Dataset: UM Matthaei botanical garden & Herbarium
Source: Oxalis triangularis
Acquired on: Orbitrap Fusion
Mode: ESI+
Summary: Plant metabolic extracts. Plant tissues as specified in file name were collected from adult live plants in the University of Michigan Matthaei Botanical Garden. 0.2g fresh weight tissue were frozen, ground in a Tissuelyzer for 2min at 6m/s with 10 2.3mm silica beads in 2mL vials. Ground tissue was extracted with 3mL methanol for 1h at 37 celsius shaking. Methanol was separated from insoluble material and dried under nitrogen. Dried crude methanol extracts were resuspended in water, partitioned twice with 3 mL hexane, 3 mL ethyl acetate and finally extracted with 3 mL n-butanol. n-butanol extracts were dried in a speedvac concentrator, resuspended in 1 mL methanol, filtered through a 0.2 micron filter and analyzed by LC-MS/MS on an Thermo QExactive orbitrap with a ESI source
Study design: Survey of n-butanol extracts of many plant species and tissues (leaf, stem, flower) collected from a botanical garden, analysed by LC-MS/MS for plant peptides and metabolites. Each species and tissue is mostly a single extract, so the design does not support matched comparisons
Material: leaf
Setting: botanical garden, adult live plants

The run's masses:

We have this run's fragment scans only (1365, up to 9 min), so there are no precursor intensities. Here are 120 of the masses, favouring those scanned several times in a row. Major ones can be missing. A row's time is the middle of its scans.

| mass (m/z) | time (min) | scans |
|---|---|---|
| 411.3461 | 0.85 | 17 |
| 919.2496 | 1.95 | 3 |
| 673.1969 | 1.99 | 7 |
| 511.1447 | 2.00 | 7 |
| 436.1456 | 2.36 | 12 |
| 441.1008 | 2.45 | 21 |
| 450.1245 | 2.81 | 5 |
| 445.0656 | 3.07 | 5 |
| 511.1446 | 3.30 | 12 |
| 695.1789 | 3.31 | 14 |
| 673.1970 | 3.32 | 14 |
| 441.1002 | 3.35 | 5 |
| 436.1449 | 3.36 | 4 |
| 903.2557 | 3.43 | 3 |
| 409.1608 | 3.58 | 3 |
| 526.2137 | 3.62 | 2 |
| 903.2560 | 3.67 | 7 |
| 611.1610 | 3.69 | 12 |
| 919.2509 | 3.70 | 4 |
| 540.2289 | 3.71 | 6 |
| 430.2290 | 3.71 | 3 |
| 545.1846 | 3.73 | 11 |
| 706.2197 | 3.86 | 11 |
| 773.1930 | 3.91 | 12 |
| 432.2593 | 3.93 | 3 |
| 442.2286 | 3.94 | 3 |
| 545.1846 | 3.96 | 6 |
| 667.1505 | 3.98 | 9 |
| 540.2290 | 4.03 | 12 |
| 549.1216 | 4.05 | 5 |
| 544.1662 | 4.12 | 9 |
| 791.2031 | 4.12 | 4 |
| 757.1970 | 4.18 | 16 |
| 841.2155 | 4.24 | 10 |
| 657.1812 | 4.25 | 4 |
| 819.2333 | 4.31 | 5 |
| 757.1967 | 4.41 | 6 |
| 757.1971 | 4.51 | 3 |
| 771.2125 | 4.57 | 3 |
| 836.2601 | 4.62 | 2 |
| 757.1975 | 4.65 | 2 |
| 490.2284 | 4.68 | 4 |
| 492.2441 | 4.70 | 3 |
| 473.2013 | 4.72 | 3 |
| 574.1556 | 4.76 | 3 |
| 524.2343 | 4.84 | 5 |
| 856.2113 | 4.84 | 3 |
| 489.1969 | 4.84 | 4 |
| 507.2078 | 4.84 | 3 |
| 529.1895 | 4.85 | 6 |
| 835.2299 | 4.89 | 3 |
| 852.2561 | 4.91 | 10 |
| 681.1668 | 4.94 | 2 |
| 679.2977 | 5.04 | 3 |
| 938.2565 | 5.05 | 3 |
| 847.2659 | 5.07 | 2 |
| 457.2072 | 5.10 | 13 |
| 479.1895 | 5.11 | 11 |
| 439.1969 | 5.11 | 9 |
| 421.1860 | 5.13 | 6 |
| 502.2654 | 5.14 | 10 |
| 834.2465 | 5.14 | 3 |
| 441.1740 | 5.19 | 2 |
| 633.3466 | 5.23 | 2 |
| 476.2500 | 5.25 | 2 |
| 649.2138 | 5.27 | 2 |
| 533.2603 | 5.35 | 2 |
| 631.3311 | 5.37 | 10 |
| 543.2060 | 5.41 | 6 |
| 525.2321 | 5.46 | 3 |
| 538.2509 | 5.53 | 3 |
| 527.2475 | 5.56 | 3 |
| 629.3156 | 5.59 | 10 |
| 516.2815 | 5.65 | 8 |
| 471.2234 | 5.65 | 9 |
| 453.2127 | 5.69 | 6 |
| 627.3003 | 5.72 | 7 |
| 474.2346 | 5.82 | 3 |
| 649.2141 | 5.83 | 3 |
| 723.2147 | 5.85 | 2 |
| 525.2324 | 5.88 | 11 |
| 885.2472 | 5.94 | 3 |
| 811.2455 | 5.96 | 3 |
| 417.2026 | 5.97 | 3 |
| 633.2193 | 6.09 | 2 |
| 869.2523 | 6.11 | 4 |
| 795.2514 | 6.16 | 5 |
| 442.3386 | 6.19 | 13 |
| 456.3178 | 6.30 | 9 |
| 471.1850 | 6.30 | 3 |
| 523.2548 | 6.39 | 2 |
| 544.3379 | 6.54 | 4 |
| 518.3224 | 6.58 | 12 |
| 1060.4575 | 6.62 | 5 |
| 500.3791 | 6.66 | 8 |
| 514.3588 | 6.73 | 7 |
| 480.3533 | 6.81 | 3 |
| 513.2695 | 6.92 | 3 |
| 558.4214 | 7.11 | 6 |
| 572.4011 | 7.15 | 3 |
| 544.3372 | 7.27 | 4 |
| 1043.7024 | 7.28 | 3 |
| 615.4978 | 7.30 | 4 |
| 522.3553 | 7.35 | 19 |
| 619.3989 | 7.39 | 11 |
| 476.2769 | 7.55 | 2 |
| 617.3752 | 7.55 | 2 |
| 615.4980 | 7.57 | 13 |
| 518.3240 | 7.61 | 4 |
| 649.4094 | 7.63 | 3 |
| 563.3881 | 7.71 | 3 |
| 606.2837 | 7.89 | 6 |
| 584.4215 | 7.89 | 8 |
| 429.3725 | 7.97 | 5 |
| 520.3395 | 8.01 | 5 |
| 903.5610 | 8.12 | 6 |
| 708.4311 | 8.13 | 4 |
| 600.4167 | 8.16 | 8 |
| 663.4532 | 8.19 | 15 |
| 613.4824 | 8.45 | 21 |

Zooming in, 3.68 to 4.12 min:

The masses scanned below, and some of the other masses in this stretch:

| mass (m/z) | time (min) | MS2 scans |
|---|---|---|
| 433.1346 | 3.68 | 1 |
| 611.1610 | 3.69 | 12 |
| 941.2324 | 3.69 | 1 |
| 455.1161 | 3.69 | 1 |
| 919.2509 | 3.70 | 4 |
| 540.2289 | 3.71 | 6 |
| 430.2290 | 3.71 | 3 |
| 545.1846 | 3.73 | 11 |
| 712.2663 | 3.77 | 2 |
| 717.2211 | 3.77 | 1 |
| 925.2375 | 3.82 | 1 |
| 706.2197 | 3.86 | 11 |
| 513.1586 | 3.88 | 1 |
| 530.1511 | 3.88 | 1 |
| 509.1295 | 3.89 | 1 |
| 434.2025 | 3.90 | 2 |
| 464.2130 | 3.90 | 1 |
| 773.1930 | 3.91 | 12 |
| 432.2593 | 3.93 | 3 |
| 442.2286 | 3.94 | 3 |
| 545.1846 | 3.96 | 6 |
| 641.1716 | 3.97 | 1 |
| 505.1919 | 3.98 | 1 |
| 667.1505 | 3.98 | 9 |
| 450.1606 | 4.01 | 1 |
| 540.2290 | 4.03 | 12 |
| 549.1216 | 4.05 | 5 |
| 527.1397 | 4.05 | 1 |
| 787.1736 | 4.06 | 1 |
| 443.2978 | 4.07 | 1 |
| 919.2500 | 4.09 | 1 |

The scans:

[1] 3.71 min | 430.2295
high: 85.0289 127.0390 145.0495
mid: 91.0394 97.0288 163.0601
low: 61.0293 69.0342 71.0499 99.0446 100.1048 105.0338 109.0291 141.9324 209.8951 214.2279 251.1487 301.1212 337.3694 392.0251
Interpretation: Ion C17H36NO11+, likely [M+NH4]+ of C17H32O11; structure open. (p = 0.93). Class: Fatty Acyls.
Fragment ions: 85.0289 = C4H5O2+ | 91.0394 = C3H7O3+ | 97.0288 = C5H5O2+ | 127.0390 = C6H7O3+ | 145.0495 = C6H9O4+ | 163.0601 = C6H11O5+
Candidates for C17H32O11 [M+NH4]+, with the chance of each: CCCCCOC1OC(CO)C(OC2OC(CO)C(O)C(O)C2O)C(O)C1O (0.07) | CCCC(C)OC1OC(COC2OC(CO)C(O)C(O)C2O)C(O)C(O)C1O (0.04) | Isopentyl gentiobioside, CC(C)CCOC1OC(COC2OC(CO)C(O)C(O)C2O)C(O)C(O)C1O (0.03) | other (0.86)

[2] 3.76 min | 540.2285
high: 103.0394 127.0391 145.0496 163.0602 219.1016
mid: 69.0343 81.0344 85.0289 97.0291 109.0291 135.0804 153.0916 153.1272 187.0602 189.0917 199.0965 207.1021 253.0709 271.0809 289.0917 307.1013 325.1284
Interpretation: Ion C22H38NO14+, likely [M+NH4]+ of C22H34O14; structure open. (p = 0.98).
Fragment ions: 69.0343 = C4H5O+ | 81.0344 = C5H5O+ | 85.0289 = C4H5O2+ | 97.0291 = C5H5O2+ | 103.0394 = C4H7O3+ | 109.0291 = C6H5O2+ | 127.0391 = C6H7O3+ | 135.0804 = C9H11O+ | 145.0496 = C6H9O4+ | 153.0916 = C9H13O2+ | 153.1272 = C10H17O+ | 163.0602 = C6H11O5+ | 187.0602 = C8H11O5+ | 189.0917 = C12H13O2+ | 199.0965 = C10H15O4+ | 207.1021 = C12H15O3+ | 219.1016 = C13H15O3+ | 253.0709 = C12H13O6+ | 271.0809 = C12H15O7+ | 289.0917 = C12H17O8+

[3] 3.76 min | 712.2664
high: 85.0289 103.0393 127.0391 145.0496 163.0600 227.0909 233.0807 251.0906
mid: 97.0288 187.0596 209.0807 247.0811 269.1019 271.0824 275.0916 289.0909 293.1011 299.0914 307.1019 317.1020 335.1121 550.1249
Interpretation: Ion C29H46NO19+, likely [M+NH4]+ of C29H42O19; structure open. (p = 0.96). Class: Saccharolipids.
Fragment ions: 85.0289 = C4H5O2+ | 97.0288 = C5H5O2+ | 103.0393 = C4H7O3+ | 127.0391 = C6H7O3+ | 145.0496 = C6H9O4+ | 163.0600 = C6H11O5+ | 187.0596 = C8H11O5+ | 209.0807 = C11H13O4+ | 233.0807 = C13H13O4+ | 247.0811 = C10H15O7+ | 269.1019 = C13H17O6+ | 271.0824 = C12H15O7+ | 275.0916 = C15H15O5+ | 299.0914 = C17H15O5+ | 307.1019 = C12H19O9+ | 317.1020 = C17H17O6+ | 335.1121 = C17H19O7+ | 550.1249 = C17H28NO19+

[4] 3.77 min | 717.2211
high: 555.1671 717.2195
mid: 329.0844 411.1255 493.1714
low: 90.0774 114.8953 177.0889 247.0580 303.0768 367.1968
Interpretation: Appears at about the same time as scan 3, and together they fit one molecule, C29H42O19, as [M+NH4]+ there and [M+Na]+ here. The ion is then C29H42NaO19+.
Fragment ions: 177.0889 = C9H14NaO2+ | 247.0580 = C11H12NaO5+ | 329.0844 = C12H18NaO9+ | 367.1968 = C16H31O9+ | 411.1255 = C17H24NaO10+ | 717.2195 = C29H42NaO19+ (precursor)
Candidates for C29H42O19 [M+Na]+, with the chance of each: COc1cc(C=CC(=O)OCC2OC(OC3(CO)OC(CO)C(O)C3O)CC(O)C2OC2OC(CO)C(O)C(O)C2O)cc(OC)c1O (0.27) | other (0.73)

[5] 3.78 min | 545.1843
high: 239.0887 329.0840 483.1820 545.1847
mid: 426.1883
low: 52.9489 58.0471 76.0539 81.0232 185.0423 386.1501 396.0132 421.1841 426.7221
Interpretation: Appears at about the same time as scan 2, and together they fit one molecule, C22H34O14, as [M+NH4]+ there and [M+Na]+ here. So this ion is probably C22H34NaO14+.
Fragment ions: 185.0423 = C6H10NaO5+ | 239.0887 = C10H16NaO5+ | 329.0840 = C12H18NaO9+ | 421.1841 = C20H30NaO8+ | 545.1847 = C22H34NaO14+ (precursor)

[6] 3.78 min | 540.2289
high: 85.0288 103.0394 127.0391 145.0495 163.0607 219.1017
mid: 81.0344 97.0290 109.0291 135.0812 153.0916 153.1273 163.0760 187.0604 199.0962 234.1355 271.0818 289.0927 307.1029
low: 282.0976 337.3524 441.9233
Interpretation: Ion C22H38NO14+, likely [M+NH4]+ of C22H34O14; structure open. (p = 0.98).
Fragment ions: 81.0344 = C5H5O+ | 85.0288 = C4H5O2+ | 97.0290 = C5H5O2+ | 103.0394 = C4H7O3+ | 109.0291 = C6H5O2+ | 127.0391 = C6H7O3+ | 135.0812 = C9H11O+ | 145.0495 = C6H9O4+ | 153.0916 = C9H13O2+ | 153.1273 = C10H17O+ | 163.0607 = C6H11O5+ | 163.0760 = C10H11O2+ | 187.0604 = C8H11O5+ | 199.0962 = C10H15O4+ | 219.1017 = C13H15O3+ | 271.0818 = C12H15O7+ | 282.0976 = C13H16NO6+ | 289.0927 = C12H17O8+ | 307.1029 = C12H19O9+

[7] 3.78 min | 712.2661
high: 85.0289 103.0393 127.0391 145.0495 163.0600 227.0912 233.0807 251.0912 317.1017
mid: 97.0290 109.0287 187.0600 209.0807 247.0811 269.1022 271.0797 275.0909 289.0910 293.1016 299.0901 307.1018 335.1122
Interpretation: Ion C29H46NO19+, likely [M+NH4]+ of C29H42O19; structure open. (p = 0.96). Class: Saccharolipids.
Fragment ions: 85.0289 = C4H5O2+ | 97.0290 = C5H5O2+ | 103.0393 = C4H7O3+ | 109.0287 = C6H5O2+ | 127.0391 = C6H7O3+ | 145.0495 = C6H9O4+ | 163.0600 = C6H11O5+ | 187.0600 = C8H11O5+ | 209.0807 = C11H13O4+ | 227.0912 = C11H15O5+ | 233.0807 = C13H13O4+ | 247.0811 = C10H15O7+ | 251.0912 = C13H15O5+ | 269.1022 = C13H17O6+ | 275.0909 = C15H15O5+ | 293.1016 = C15H17O6+ | 307.1018 = C12H19O9+ | 317.1017 = C17H17O6+ | 335.1122 = C17H19O7+

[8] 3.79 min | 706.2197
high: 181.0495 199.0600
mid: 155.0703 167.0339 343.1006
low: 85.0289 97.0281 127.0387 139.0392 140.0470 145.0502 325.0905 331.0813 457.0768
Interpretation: Ion C29H40NO19+, likely [M+NH4]+ of C29H36O19; structure open. (p = 0.97). Class: Tannins.
Fragment ions: 155.0703 = C8H11O3+ | 167.0339 = C8H7O4+ | 181.0495 = C9H9O4+ | 199.0600 = C9H11O5+

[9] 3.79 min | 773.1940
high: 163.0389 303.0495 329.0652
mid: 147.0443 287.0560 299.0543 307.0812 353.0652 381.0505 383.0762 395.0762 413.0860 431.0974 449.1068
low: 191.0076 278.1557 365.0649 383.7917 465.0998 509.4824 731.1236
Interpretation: Ion C36H37O19+, likely [M+H]+ of C36H36O19; structure open. (p = 0.97). Class: Flavonoids.
Fragment ions: 147.0443 = C9H7O2+ | 163.0389 = C9H7O3+ | 287.0560 = C15H11O6+ | 303.0495 = C15H11O7+ | 307.0812 = C15H15O7+ | 329.0652 = C17H13O7+ | 353.0652 = C19H13O7+ | 383.0762 = C20H15O8+ | 395.0762 = C21H15O8+ | 413.0860 = C21H17O9+ | 431.0974 = C21H19O10+
Candidates for C36H36O19 [M+H]+, with the chance of each: O=C(C=Cc1ccc(O)c(O)c1)OCC1OC(OC2C(c3c(O)cc4oc(-c5ccc(O)c(O)c5)cc(=O)c4c3O)OC(CO)C(O)C2O)C(O)C(O)C1O (in silico) (0.14) | O=C(C=Cc1ccc(O)c(O)c1)OCC1OC(Oc2cc3oc(-c4ccc(O)c(O)c4)cc(=O)c3c(O)c2C2OC(CO)C(O)C(O)C2O)C(O)C(O)C1O (in silico) (0.06) | other (0.80)

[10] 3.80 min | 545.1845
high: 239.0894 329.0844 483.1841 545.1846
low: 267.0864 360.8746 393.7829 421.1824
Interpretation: Appears at about the same time as scan 2, and together they fit one molecule, C22H34O14, as [M+NH4]+ there and [M+Na]+ here. That would make the ion C22H34NaO14+.
Fragment ions: 239.0894 = C10H16NaO5+ | 267.0864 = C13H15O6+ | 329.0844 = C12H18NaO9+ | 483.1841 = C21H32NaO11+ | 545.1846 = C22H34NaO14+ (precursor)

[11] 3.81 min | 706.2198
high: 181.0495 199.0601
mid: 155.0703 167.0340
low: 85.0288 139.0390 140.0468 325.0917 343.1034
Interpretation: Ion C29H40NO19+, likely [M+NH4]+ of C29H36O19; structure open. (p = 0.97). Class: Tannins.
Fragment ions: 155.0703 = C8H11O3+ | 167.0340 = C8H7O4+ | 181.0495 = C9H9O4+ | 199.0601 = C9H11O5+ | 343.1034 = C15H19O9+

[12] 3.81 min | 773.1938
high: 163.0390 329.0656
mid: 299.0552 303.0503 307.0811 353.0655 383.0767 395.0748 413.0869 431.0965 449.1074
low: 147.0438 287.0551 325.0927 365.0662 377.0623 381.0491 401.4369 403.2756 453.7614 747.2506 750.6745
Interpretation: Ion C36H37O19+, likely [M+H]+ of C36H36O19; structure open. (p = 0.98). Class: Flavonoids.
Fragment ions: 163.0390 = C9H7O3+ | 299.0552 = C16H11O6+ | 303.0503 = C15H11O7+ | 307.0811 = C15H15O7+ | 325.0927 = C15H17O8+ | 329.0656 = C17H13O7+ | 353.0655 = C19H13O7+ | 383.0767 = C20H15O8+ | 413.0869 = C21H17O9+ | 431.0965 = C21H19O10+ | 449.1074 = C21H21O11+
Candidates for C36H36O19 [M+H]+, with the chance of each: O=C(C=Cc1ccc(O)c(O)c1)OCC1OC(OC2C(c3c(O)cc4oc(-c5ccc(O)c(O)c5)cc(=O)c4c3O)OC(CO)C(O)C2O)C(O)C(O)C1O (in silico) (0.14) | O=C(C=Cc1ccc(O)c(O)c1)OCC1OC(Oc2cc3oc(-c4ccc(O)c(O)c4)cc(=O)c3c(O)c2C2OC(CO)C(O)C(O)C2O)C(O)C(O)C1O (in silico) (0.06) | other (0.80)

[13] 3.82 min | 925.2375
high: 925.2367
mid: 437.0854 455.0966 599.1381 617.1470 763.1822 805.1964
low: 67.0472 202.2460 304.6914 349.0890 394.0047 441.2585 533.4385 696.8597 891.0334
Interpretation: Composition C42H46NaO22+; not identified further. (p = 0.94). Class: Flavonoids.
Fragment ions: 349.0890 = C15H18NaO8+ | 437.0854 = C21H18NaO9+ | 599.1381 = C27H28NaO14+ | 617.1470 = C27H30NaO15+ | 925.2367 = C42H46NaO22+ (precursor)
Candidates for C42H46O22 [M+Na]+, with the chance of each: O=C(C=Cc1ccc(O)cc1)OCC1OC(OC2C(c3c(O)cc4oc(-c5ccc(OC6OC(CO)C(O)C(O)C6O)cc5)cc(=O)c4c3O)OC(CO)C(O)C2O)C(O)C(O)C1O (0.10) | other (0.90)

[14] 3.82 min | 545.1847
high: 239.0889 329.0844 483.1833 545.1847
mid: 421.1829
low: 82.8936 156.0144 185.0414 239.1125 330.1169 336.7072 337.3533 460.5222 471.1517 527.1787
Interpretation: Comes out with scan 2, and the two masses fit one molecule, C22H34O14, as [M+NH4]+ there and [M+Na]+ here. The ion is then C22H34NaO14+.
Fragment ions: 239.0889 = C10H16NaO5+ | 239.1125 = C9H19O7+ | 329.0844 = C12H18NaO9+ | 421.1829 = C20H30NaO8+ | 471.1517 = C21H27O12+ | 483.1833 = C21H32NaO11+ | 545.1847 = C22H34NaO14+ (precursor)

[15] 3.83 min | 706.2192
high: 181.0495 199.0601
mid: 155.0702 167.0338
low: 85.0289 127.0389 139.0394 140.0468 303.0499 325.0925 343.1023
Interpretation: Ion C29H40NO19+, likely [M+NH4]+ of C29H36O19; structure open. (p = 0.97). Class: Tannins.
Fragment ions: 155.0702 = C8H11O3+ | 167.0338 = C8H7O4+ | 181.0495 = C9H9O4+ | 199.0601 = C9H11O5+ | 325.0925 = C15H17O8+ | 343.1023 = C15H19O9+

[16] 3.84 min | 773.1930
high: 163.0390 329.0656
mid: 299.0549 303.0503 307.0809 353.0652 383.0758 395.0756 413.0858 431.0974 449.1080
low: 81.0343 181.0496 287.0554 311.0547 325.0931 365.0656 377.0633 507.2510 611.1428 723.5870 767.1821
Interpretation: Ion C36H37O19+, likely [M+H]+ of C36H36O19; structure open. (p = 0.99). Class: Flavonoids.
Fragment ions: 163.0390 = C9H7O3+ | 299.0549 = C16H11O6+ | 303.0503 = C15H11O7+ | 307.0809 = C15H15O7+ | 329.0656 = C17H13O7+ | 353.0652 = C19H13O7+ | 383.0758 = C20H15O8+ | 395.0756 = C21H15O8+ | 431.0974 = C21H19O10+ | 449.1080 = C21H21O11+
Candidates for C36H36O19 [M+H]+, with the chance of each: O=C(C=Cc1ccc(O)c(O)c1)OCC1OC(OC2C(c3c(O)cc4oc(-c5ccc(O)c(O)c5)cc(=O)c4c3O)OC(CO)C(O)C2O)C(O)C(O)C1O (in silico) (0.14) | O=C(C=Cc1ccc(O)c(O)c1)OCC1OC(Oc2cc3oc(-c4ccc(O)c(O)c4)cc(=O)c3c(O)c2C2OC(CO)C(O)C(O)C2O)C(O)C(O)C1O (in silico) (0.06) | other (0.80)

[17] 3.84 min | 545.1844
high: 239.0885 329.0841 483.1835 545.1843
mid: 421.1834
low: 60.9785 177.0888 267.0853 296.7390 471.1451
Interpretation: Elutes with scan 2, and together they fit one molecule, C22H34O14, as [M+NH4]+ there and [M+Na]+ here. That would make the ion C22H34NaO14+.
Fragment ions: 177.0888 = C9H14NaO2+ | 239.0885 = C10H16NaO5+ | 267.0853 = C11H16NaO6+ | 329.0841 = C12H18NaO9+ | 421.1834 = C20H30NaO8+ | 483.1835 = C21H32NaO11+ | 545.1843 = C22H34NaO14+ (precursor)

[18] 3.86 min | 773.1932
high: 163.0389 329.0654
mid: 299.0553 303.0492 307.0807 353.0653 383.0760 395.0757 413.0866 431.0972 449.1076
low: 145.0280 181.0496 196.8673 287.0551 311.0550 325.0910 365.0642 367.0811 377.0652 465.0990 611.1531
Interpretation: Ion C36H37O19+, likely [M+H]+ of C36H36O19; structure open. (p = 0.99). Class: Flavonoids.
Fragment ions: 163.0389 = C9H7O3+ | 299.0553 = C16H11O6+ | 307.0807 = C15H15O7+ | 329.0654 = C17H13O7+ | 353.0653 = C19H13O7+ | 383.0760 = C20H15O8+ | 395.0757 = C21H15O8+ | 413.0866 = C21H17O9+ | 431.0972 = C21H19O10+ | 449.1076 = C21H21O11+
Candidates for C36H36O19 [M+H]+, with the chance of each: O=C(C=Cc1ccc(O)c(O)c1)OCC1OC(OC2C(c3c(O)cc4oc(-c5ccc(O)c(O)c5)cc(=O)c4c3O)OC(CO)C(O)C2O)C(O)C(O)C1O (in silico) (0.14) | O=C(C=Cc1ccc(O)c(O)c1)OCC1OC(Oc2cc3oc(-c4ccc(O)c(O)c4)cc(=O)c3c(O)c2C2OC(CO)C(O)C(O)C2O)C(O)C(O)C1O (in silico) (0.06) | other (0.80)

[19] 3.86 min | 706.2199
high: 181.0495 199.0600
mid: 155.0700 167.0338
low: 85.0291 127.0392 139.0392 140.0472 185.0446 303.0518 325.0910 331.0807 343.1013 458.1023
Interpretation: Ion C29H40NO19+, likely [M+NH4]+ of C29H36O19; structure open. (p = 0.97). Class: Tannins.
Fragment ions: 155.0700 = C8H11O3+ | 167.0338 = C8H7O4+ | 181.0495 = C9H9O4+ | 199.0600 = C9H11O5+

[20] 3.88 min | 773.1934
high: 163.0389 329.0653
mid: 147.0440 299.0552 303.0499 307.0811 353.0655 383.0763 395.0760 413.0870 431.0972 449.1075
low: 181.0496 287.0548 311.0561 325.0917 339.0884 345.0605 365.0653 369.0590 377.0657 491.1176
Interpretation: Ion C36H37O19+, likely [M+H]+ of C36H36O19; structure open. (p = 0.99). Class: Flavonoids.
Fragment ions: 147.0440 = C9H7O2+ | 163.0389 = C9H7O3+ | 299.0552 = C16H11O6+ | 303.0499 = C15H11O7+ | 307.0811 = C15H15O7+ | 325.0917 = C15H17O8+ | 329.0653 = C17H13O7+ | 353.0655 = C19H13O7+ | 383.0763 = C20H15O8+ | 395.0760 = C21H15O8+ | 413.0870 = C21H17O9+ | 431.0972 = C21H19O10+ | 449.1075 = C21H21O11+
Candidates for C36H36O19 [M+H]+, with the chance of each: O=C(C=Cc1ccc(O)c(O)c1)OCC1OC(OC2C(c3c(O)cc4oc(-c5ccc(O)c(O)c5)cc(=O)c4c3O)OC(CO)C(O)C2O)C(O)C(O)C1O (in silico) (0.14) | O=C(C=Cc1ccc(O)c(O)c1)OCC1OC(Oc2cc3oc(-c4ccc(O)c(O)c4)cc(=O)c3c(O)c2C2OC(CO)C(O)C(O)C2O)C(O)C(O)C1O (in silico) (0.06) | other (0.80)

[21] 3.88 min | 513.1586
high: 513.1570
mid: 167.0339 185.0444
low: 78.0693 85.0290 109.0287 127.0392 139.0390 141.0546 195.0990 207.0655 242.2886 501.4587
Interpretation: Tentative formulas, best first: C21H30NaO13+, score 0.64. The first would be C21H30O13 as [M+Na]+. Under C21H30NaO13+: fragment formulas: 195.0990 C9H16NaO3+, 185.0444 C8H9O5+, 167.0339 C8H7O4+, 141.0546 C7H9O3+, 139.0390 C7H7O3+, 109.0287 C6H5O2+, 85.0290 C4H5O2+. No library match.

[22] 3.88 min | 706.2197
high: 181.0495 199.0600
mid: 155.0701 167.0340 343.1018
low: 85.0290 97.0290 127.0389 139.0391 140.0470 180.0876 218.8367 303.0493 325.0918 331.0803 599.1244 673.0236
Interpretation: Ion C29H40NO19+, likely [M+NH4]+ of C29H36O19; structure open. (p = 0.97). Class: Tannins.
Fragment ions: 155.0701 = C8H11O3+ | 167.0340 = C8H7O4+ | 181.0495 = C9H9O4+ | 199.0600 = C9H11O5+ | 343.1018 = C15H19O9+

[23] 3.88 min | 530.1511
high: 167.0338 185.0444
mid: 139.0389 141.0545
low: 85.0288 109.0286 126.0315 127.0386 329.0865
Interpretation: Ion C22H28NO14+, likely [M+NH4]+ of C22H24O14; structure open. (p = 0.99). Class: Tannins.
Fragment ions: 139.0389 = C7H7O3+ | 141.0545 = C7H9O3+ | 167.0338 = C8H7O4+ | 185.0444 = C8H9O5+

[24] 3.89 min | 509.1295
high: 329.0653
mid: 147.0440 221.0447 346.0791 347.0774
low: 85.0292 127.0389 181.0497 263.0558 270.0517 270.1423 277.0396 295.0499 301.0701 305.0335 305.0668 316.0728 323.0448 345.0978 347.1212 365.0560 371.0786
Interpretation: Ion C23H25O13+, likely [M+H]+ of C23H24O13; structure open. (p = 0.92).
Fragment ions: 85.0292 = C4H5O2+ | 147.0440 = C9H7O2+ | 221.0447 = C11H9O5+ | 329.0653 = C17H13O7+ | 347.0774 = C17H15O8+

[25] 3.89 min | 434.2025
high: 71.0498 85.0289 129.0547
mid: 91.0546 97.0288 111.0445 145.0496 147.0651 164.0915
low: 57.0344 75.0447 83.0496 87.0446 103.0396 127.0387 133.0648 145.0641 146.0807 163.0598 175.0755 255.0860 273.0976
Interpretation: Ion C19H32NO10+, likely [M+NH4]+ of C19H28O10; structure open. (p = 1.00). Class: Organooxygen compounds.
Fragment ions: 57.0344 = C3H5O+ | 71.0498 = C4H7O+ | 75.0447 = C3H7O2+ | 83.0496 = C5H7O+ | 85.0289 = C4H5O2+ | 91.0546 = C7H7+ | 97.0288 = C5H5O2+ | 111.0445 = C6H7O2+ | 127.0387 = C6H7O3+ | 129.0547 = C6H9O3+ | 145.0496 = C6H9O4+ | 147.0651 = C6H11O4+ | 164.0915 = C6H14NO4+
Candidates for C19H28O10 [M+NH4]+, with the chance of each: hydrangeifolin I, CC1OC(OCC2OC(OCc3ccccc3)C(O)C(O)C2O)C(O)C(O)C1O (0.15) | CC1OC(OC2C(OCc3ccccc3)OC(CO)C(O)C2O)C(O)C(O)C1O (0.12) | other (0.73)

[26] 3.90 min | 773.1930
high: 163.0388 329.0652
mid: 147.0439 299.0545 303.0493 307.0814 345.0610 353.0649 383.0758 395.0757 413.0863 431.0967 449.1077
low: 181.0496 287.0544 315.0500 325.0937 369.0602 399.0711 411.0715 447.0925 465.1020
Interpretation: Ion C36H37O19+, likely [M+H]+ of C36H36O19; structure open. (p = 0.97). Class: Flavonoids.
Fragment ions: 147.0439 = C9H7O2+ | 163.0388 = C9H7O3+ | 299.0545 = C16H11O6+ | 307.0814 = C15H15O7+ | 315.0500 = C16H11O7+ | 325.0937 = C15H17O8+ | 329.0652 = C17H13O7+ | 345.0610 = C17H13O8+ | 353.0649 = C19H13O7+ | 369.0602 = C19H13O8+ | 383.0758 = C20H15O8+ | 395.0757 = C21H15O8+ | 413.0863 = C21H17O9+ | 431.0967 = C21H19O10+ | 447.0925 = C21H19O11+ | 449.1077 = C21H21O11+ | 465.1020 = C21H21O12+
Candidates for C36H36O19 [M+H]+, with the chance of each: O=C(C=Cc1ccc(O)c(O)c1)OCC1OC(OC2C(c3c(O)cc4oc(-c5ccc(O)c(O)c5)cc(=O)c4c3O)OC(CO)C(O)C2O)C(O)C(O)C1O (in silico) (0.14) | O=C(C=Cc1ccc(O)c(O)c1)OCC1OC(Oc2cc3oc(-c4ccc(O)c(O)c4)cc(=O)c3c(O)c2C2OC(CO)C(O)C(O)C2O)C(O)C(O)C1O (in silico) (0.06) | other (0.80)

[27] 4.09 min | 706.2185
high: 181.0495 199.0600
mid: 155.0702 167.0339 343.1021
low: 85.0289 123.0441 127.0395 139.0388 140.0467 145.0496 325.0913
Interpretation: Ion C29H40NO19+, likely [M+NH4]+ of C29H36O19; structure open. (p = 0.97). Class: Tannins.
Fragment ions: 155.0702 = C8H11O3+ | 167.0339 = C8H7O4+ | 181.0495 = C9H9O4+ | 199.0600 = C9H11O5+ | 343.1021 = C15H19O9+

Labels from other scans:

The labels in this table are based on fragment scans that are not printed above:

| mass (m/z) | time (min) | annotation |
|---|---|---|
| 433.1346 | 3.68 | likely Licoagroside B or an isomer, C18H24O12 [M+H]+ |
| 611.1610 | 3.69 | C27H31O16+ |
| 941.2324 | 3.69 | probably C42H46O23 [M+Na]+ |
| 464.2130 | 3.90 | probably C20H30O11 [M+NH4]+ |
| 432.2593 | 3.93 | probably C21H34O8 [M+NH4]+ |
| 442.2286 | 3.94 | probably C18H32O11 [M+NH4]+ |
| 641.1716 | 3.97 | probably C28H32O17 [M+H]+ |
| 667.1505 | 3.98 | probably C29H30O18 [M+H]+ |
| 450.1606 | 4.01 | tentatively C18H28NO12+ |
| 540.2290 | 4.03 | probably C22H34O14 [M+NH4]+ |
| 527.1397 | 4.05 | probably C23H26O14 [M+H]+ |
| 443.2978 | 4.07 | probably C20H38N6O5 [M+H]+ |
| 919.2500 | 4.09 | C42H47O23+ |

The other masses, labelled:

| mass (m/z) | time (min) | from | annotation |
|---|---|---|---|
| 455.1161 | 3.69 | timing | probably [M+Na]+ of the molecule that gives 433.1346 (likely Licoagroside B or an isomer) |
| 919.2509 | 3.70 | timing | probably [M+H]+ of the molecule that gives 941.2324 (C42H46O23) |
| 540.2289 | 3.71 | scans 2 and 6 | probably C22H34O14 [M+NH4]+ |
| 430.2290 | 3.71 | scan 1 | probably C17H32O11 [M+NH4]+ |
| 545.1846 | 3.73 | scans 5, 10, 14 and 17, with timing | probably [M+Na]+ of the molecule that gives 540.2289 (C22H34O14) |
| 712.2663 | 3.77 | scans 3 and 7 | probably C29H42O19 [M+NH4]+ |
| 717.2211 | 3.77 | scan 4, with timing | probably [M+Na]+ of the molecule that gives 712.2663 (C29H42O19) |
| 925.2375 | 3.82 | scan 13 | C42H46NaO22+ |
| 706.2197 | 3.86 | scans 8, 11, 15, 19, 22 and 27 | probably C29H36O19 [M+NH4]+ |
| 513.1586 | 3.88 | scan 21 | not assigned |
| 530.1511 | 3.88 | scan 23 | probably C22H24O14 [M+NH4]+ |
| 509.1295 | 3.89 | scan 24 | probably C23H24O13 [M+H]+ |
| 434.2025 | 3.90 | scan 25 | probably C19H28O10 [M+NH4]+ |
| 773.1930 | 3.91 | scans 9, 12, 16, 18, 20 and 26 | probably C36H36O19 [M+H]+ |
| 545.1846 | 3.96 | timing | probably [M+Na]+ of the molecule that gives 540.2290 (C22H34O14) |
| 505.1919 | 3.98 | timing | probably [M+H-H2O]+ of the molecule that gives 540.2290 (C22H34O14) |
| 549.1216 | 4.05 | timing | probably [M+Na]+ of the molecule that gives 527.1397 (C23H26O14) |
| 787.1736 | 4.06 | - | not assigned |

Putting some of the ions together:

- At 3.68 min, 2 masses probably come from one molecule, likely Licoagroside B or an isomer (C18H24O12): 433.1346 [M+H]+ and 455.1161 [M+Na]+.
- At 3.69 min, 2 masses probably come from one molecule, C42H46O23: 941.2324 [M+Na]+ and 919.2509 [M+H]+.
- At 3.71 min, 2 masses probably come from one molecule, C22H34O14: 540.2289 [M+NH4]+ and 545.1846 [M+Na]+.
- At 3.77 min, 2 masses probably come from one molecule, C29H42O19: 712.2663 [M+NH4]+ and 717.2211 [M+Na]+.
- At 4.03 min, 3 masses probably come from one molecule, C22H34O14: 540.2290 [M+NH4]+, 545.1846 [M+Na]+ and 505.1919 [M+H-H2O]+.
- At 4.05 min, 2 masses probably come from one molecule, C23H26O14: 527.1397 [M+H]+ and 549.1216 [M+Na]+.